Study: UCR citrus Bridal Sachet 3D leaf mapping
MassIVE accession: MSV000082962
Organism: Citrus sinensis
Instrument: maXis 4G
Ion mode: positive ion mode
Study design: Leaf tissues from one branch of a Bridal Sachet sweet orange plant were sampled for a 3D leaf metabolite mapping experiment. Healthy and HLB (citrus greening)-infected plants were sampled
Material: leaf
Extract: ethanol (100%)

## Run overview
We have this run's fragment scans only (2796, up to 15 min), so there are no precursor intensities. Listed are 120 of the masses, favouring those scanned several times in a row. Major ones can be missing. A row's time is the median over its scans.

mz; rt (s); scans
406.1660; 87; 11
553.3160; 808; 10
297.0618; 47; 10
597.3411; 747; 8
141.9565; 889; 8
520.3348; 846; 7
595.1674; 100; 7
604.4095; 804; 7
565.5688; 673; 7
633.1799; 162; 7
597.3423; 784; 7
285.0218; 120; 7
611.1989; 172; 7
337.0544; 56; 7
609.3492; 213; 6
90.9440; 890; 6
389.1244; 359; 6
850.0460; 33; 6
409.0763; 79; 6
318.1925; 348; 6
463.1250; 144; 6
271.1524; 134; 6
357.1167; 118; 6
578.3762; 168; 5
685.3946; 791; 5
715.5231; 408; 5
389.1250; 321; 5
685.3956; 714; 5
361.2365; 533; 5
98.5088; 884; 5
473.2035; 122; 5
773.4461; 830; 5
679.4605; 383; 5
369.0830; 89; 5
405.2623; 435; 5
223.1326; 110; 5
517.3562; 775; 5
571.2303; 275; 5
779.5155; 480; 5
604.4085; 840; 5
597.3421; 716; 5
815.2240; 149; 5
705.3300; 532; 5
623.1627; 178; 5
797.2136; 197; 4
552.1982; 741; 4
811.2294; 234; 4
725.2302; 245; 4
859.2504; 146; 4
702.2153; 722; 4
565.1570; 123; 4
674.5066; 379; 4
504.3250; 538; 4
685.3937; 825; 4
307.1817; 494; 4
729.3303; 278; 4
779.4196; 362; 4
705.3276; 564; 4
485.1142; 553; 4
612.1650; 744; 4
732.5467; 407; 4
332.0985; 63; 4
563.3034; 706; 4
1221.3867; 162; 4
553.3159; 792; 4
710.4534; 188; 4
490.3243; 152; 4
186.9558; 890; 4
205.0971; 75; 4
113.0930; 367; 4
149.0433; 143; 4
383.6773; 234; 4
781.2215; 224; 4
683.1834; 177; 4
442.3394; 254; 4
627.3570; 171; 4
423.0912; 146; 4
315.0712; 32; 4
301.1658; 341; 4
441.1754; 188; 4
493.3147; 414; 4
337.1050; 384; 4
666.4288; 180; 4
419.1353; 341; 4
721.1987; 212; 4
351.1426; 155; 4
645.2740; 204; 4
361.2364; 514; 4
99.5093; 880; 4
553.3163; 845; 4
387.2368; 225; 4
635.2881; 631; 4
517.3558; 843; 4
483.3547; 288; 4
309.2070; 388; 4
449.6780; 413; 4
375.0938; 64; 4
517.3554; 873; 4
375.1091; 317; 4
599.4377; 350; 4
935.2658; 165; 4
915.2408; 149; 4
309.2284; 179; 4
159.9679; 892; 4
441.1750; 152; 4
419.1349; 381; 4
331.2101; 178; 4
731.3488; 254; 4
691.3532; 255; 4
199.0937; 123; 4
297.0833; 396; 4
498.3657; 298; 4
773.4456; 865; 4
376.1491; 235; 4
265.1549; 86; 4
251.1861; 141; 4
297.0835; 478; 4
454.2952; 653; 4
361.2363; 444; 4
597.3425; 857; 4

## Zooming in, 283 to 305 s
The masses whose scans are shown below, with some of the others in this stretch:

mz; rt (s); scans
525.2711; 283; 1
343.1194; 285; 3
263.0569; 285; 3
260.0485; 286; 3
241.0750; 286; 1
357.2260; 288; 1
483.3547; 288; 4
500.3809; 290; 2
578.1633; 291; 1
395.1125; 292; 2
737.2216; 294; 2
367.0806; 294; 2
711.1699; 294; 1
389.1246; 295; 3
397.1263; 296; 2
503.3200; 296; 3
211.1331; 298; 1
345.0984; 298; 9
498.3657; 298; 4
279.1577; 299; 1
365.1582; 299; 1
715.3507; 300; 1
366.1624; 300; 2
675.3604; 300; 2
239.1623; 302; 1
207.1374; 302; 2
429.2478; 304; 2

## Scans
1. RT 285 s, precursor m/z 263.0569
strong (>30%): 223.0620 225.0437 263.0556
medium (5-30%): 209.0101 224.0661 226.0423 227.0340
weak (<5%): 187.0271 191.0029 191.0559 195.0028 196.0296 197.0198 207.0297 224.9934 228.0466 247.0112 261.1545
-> Reads as siloxane background ion. (p = 0.95)

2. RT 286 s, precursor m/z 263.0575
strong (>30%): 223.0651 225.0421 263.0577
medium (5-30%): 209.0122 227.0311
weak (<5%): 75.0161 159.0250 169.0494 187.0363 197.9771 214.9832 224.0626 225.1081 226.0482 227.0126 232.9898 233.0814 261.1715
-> Reads as siloxane background ion. (p = 0.95)

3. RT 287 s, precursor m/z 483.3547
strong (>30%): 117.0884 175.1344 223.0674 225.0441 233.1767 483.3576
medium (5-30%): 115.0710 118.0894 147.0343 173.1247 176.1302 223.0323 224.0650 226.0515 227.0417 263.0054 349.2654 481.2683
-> The ion is C24H51O9+. A better scan would help confirm this. Much of the strong signal is not assigned to this ion.

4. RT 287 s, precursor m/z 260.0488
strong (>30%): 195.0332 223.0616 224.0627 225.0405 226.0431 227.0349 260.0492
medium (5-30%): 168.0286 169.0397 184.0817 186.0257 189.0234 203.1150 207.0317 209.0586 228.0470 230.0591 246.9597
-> Best ion formula, uncertain: C12H10N3O2S+. Much of the strong signal is not assigned to this ion.

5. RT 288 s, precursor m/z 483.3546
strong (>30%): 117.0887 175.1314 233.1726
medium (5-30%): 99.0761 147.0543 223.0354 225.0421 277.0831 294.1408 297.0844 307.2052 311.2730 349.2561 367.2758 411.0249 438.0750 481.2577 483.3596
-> Best ion formula, uncertain: C24H51O9+.

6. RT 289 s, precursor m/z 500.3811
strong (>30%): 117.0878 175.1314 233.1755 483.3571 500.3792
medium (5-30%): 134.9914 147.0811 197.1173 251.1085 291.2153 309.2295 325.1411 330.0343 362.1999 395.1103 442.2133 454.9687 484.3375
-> The ion is C24H54NO9+. A better scan would help confirm this.

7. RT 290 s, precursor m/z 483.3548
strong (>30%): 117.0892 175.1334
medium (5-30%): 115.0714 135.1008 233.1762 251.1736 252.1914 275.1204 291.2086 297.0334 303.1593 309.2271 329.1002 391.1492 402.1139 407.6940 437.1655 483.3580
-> [M+H]+ of C24H50O9, probably PPG (8), CC(O)COC(C)COC(C)COC(C)COC(C)COC(C)COC(C)COC(C)CO. (p = 0.79).
Assigned peaks:
  309.2271 C15H33O6+
  175.1334 C9H19O3+
  135.1008 C6H15O3+
  117.0892 C6H13O2+
Possible structures for C24H50O9 [M+H]+ (probability):
  PPG (8), CC(O)COC(C)COC(C)COC(C)COC(C)COC(C)COC(C)COC(C)CO 0.79
  other 0.21

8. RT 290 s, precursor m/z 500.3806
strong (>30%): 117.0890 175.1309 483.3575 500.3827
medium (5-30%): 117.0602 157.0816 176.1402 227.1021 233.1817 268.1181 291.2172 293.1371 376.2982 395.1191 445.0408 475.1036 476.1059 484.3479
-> Elutes with scan 7, and the two masses fit one molecule, C24H50O9, as [M+H]+ there and [M+NH4]+ here. [M+NH4]+ of C24H50O9; a weak lead is PPG (8), CC(O)COC(C)COC(C)COC(C)COC(C)COC(C)COC(C)COC(C)CO or something close to it.

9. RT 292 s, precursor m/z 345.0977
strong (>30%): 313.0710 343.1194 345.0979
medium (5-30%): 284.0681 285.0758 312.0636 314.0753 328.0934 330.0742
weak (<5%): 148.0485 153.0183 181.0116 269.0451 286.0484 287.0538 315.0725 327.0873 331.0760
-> The ion is C18H17O7+. (p = 1.00). Likely class: Flavonoids.
Assigned peaks:
  345.0979 precursor
  313.0710 C17H13O6+ (loss of CH4O)
  285.0758 C16H13O5+ (loss of C2H4O2)
  269.0451 C15H9O5+ (loss of C3H8O2)
  181.0116 C8H5O5+

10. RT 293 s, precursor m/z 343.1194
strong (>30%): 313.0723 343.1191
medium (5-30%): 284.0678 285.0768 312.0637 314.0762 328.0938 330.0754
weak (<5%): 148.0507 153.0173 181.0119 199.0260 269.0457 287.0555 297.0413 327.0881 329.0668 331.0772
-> Level 3: C19H18O6 | [M+H]+ | 6-Demethoxytangeretin or isomer | c1(=O)cc(-c2ccc(OC)cc2)oc2c(OC)c(OC)cc(OC)c12.
Assigned peaks:
  343.1191 precursor
  327.0881 C18H15O6+ (loss of CH4)
  313.0723 C17H13O6+ (loss of C2H6)
  285.0768 C16H13O5+ (loss of C3H6O)
  181.0119 C8H5O5+
  153.0173 C7H5O4+

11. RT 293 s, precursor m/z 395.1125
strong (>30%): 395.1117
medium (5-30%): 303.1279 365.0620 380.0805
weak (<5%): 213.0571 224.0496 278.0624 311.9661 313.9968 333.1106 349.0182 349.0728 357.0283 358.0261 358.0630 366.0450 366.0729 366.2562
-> Best ion formula, uncertain: C20H20NaO7+. A better scan would help confirm this.

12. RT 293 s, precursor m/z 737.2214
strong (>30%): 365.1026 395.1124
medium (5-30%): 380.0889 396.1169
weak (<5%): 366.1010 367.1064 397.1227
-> Best ion formula, uncertain: C32H42NaO18+. A better scan would help confirm this. (p = 0.80)

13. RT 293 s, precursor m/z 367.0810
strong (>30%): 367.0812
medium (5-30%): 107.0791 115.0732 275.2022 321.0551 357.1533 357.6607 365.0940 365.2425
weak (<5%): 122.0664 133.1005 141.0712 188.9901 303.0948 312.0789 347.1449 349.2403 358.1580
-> Best ion formula, uncertain: C18H16NaO7+. A better scan would help confirm this.

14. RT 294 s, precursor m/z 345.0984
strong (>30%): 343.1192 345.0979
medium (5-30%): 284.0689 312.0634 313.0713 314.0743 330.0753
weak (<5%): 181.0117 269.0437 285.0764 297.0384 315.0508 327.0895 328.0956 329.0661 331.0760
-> The ion is C18H17O7+.

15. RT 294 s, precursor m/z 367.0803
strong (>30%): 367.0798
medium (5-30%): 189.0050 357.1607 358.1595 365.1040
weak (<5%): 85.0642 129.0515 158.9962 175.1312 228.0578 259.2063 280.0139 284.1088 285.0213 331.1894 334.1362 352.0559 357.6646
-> Best ion formula, uncertain: C18H16NaO7+. A better scan would help confirm this.

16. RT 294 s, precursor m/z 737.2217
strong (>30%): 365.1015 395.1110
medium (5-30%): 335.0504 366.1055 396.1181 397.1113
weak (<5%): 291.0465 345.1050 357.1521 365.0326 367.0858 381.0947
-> Best ion formula, uncertain: C32H42NaO18+. A better scan would help confirm this. (p = 0.81)

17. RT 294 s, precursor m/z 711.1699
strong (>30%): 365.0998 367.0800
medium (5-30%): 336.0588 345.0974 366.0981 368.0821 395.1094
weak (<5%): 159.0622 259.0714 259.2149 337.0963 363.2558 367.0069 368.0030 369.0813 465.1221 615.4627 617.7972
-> Best ion formula, uncertain: C36H32NaO14+. (p = 0.83).
Assigned peaks:
  345.0974 C18H17O7+

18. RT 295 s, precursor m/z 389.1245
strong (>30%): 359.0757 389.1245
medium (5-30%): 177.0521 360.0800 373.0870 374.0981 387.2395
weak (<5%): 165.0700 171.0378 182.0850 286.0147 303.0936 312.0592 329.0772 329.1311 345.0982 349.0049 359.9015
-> Ion C20H21O8+, likely [M+H]+ of C20H20O8; structure open. (p = 0.86).
Assigned peaks:
  389.1245 precursor
  373.0870 C19H17O8+ (loss of CH4)
  359.0757 C18H15O8+ (loss of C2H6)
  345.0982 C18H17O7+ (loss of C2H4O)

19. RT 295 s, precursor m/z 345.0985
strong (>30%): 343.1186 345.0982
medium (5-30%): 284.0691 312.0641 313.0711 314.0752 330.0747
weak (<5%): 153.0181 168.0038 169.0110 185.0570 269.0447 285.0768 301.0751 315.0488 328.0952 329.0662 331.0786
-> The ion is C18H17O7+. (p = 1.00). Likely class: Flavonoids.
Assigned peaks:
  345.0982 precursor
  329.0662 C17H13O7+ (loss of CH4)
  315.0488 C16H11O7+ (loss of C2H6)
  313.0711 C17H13O6+ (loss of CH4O)
  285.0768 C16H13O5+ (loss of C2H4O2)
  269.0447 C15H9O5+ (loss of C3H8O2)
  169.0110 C7H5O5+

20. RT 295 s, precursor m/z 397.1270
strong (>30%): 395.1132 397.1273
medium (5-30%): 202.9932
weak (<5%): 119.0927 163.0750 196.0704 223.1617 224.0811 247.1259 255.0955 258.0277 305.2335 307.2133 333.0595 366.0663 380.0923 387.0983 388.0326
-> Best ion formula, uncertain: C20H22NaO7+. A better scan would help confirm this.

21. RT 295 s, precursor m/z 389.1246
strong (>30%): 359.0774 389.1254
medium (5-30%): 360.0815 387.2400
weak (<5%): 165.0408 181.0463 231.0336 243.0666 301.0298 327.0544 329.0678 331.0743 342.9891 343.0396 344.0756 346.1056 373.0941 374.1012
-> Best ion formula, uncertain: C20H21O8+. (p = 0.57).
Assigned peaks:
  389.1254 precursor
  359.0774 C18H15O8+ (loss of C2H6)
  243.0666 C14H11O4+

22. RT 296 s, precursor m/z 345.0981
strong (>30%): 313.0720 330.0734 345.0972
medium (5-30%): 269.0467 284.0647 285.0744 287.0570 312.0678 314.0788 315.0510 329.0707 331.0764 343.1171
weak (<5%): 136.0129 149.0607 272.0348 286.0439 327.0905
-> Tentatively Eupatorin, COc1ccc(-c2cc(=O)c3c(O)c(OC)c(OC)cc3o2)cc1O (C18H16O7, [M+H]+). (p = 0.57). Likely class: Flavonoids.
Assigned peaks:
  345.0972 precursor
  315.0510 C16H11O7+ (loss of C2H6)
  313.0720 C17H13O6+ (loss of CH4O)
  285.0744 C16H13O5+ (loss of C2H4O2)
  149.0607 C9H9O2+
Possible structures for C18H16O7 [M+H]+ (probability):
  Eupatorin, COc1ccc(-c2cc(=O)c3c(O)c(OC)c(OC)cc3o2)cc1O 0.57
  Cirsilineol, COc1cc(-c2cc(=O)c3c(O)c(OC)c(OC)cc3o2)ccc1O 0.09
  other 0.34

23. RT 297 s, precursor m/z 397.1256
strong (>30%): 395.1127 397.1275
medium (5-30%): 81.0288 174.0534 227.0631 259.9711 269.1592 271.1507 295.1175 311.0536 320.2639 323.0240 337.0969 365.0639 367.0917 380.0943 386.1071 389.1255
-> Best ion formula, uncertain: C20H22NaO7+. A better scan would help confirm this.

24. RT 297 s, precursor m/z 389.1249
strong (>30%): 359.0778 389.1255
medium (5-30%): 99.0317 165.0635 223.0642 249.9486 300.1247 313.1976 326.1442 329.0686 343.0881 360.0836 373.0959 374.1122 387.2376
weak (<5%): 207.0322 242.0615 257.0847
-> Best ion formula, uncertain: C20H21O8+. A better scan would help confirm this.

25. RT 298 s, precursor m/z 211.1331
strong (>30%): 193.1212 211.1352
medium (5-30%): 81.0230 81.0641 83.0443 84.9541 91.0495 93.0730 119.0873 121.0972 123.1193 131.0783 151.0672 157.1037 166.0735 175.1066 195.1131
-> Losses from the precursor: H2O to 193.1212, C2H7N to 166.0735.

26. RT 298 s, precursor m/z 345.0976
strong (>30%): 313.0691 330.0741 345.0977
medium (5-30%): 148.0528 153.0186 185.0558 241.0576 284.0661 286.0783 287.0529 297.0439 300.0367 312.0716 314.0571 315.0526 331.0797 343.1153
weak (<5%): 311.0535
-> Ion C18H17O7+, likely [M+H]+ of C18H16O7; structure open. (p = 0.90).
Assigned peaks:
  345.0977 precursor
  313.0691 C17H13O6+ (loss of CH4O)
  311.0535 C17H11O6+
  287.0529 C15H11O6+ (loss of C3H6O)
  153.0186 C7H5O4+
Possible structures for C18H16O7 [M+H]+ (probability):
  Cirsilineol, COc1cc(-c2cc(=O)c3c(O)c(OC)c(OC)cc3o2)ccc1O 0.10
  3',8-Dihydroxy-4',6,7-trimethoxyisoflavone, COc1ccc(-c2coc3c(O)c(OC)c(OC)cc3c2=O)cc1O 0.07
  other 0.83

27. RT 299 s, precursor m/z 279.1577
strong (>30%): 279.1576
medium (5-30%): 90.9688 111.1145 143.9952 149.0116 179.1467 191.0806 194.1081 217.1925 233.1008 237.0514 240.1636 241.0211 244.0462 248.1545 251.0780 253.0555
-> Best ion formula, uncertain: C14H24NaO4+. Another ion of the same compound would help confirm this.

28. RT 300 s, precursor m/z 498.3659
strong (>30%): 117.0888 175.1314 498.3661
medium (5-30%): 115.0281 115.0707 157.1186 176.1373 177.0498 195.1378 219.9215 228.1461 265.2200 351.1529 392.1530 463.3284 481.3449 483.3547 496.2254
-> Losses from the precursor: H2O + NH3 to 463.3284.

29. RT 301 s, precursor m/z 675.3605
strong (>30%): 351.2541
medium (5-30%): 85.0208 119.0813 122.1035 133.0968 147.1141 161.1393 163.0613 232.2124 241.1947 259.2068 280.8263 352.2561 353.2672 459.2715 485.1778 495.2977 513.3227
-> Best ion formula, uncertain: C33H55O14+. A better scan would help confirm this. (p = 0.75).
Assigned peaks:
  495.2977 C27H43O8+
  353.2672 C21H37O4+
  351.2541 C21H35O4+
  259.2068 C18H27O+
  241.1947 C18H25+

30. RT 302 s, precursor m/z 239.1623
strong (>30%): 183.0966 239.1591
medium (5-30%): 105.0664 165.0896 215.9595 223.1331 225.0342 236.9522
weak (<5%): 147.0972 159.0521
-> Best ion formula, uncertain: C14H23O3+. A better scan would help confirm this. Much of the strong signal is not assigned to this ion.

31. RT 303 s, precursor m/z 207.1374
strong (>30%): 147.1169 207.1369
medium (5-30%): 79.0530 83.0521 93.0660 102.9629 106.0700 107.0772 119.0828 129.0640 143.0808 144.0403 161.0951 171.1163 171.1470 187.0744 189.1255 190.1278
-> Ion C13H19O2+, likely [M+H]+ of C13H18O2; structure open.

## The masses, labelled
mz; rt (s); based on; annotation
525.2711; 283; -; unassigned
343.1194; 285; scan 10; tentatively 6-Demethoxytangeretin or an isomer, C19H18O6 [M+H]+
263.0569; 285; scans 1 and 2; probably a siloxane background ion
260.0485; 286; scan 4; tentatively C12H10N3O2S+ (the spectrum may be mixed)
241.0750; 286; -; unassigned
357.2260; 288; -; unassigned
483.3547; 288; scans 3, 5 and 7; likely PPG (8), C24H50O9 [M+H]+, usually a lab contaminant
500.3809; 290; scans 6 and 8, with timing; probably [M+NH4]+ of the molecule that gives 483.3547 (likely PPG (8)), usually a lab contaminant
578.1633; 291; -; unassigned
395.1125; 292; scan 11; tentatively C20H20NaO7+
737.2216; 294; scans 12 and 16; tentatively C32H42NaO18+
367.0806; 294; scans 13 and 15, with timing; probably [M+Na]+ of the molecule that gives 345.0984 (tentatively Eupatorin)
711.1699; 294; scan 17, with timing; probably [2M+Na]+ of the molecule that gives 345.0984 (tentatively Eupatorin)
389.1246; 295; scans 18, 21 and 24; probably C20H20O8 [M+H]+
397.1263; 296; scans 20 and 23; tentatively C20H22NaO7+
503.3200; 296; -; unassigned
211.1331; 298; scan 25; unassigned
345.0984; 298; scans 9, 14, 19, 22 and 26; tentatively Eupatorin, C18H16O7 [M+H]+
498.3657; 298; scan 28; unassigned
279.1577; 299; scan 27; tentatively C14H24NaO4+
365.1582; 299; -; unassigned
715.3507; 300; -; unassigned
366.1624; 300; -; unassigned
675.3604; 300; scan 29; tentatively C33H55O14+
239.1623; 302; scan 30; tentatively C14H23O3+ (the spectrum may be mixed)
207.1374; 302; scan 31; probably C13H18O2 [M+H]+
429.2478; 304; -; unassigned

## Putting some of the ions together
- At 288 s, 2 masses probably come from one molecule, likely PPG (8) (C24H50O9), usually a lab contaminant: 483.3547 [M+H]+ and 500.3809 [M+NH4]+.
- At 298 s, 3 masses probably come from one molecule, tentatively Eupatorin (C18H16O7): 345.0984 [M+H]+, 367.0806 [M+Na]+ and 711.1699 [2M+Na]+.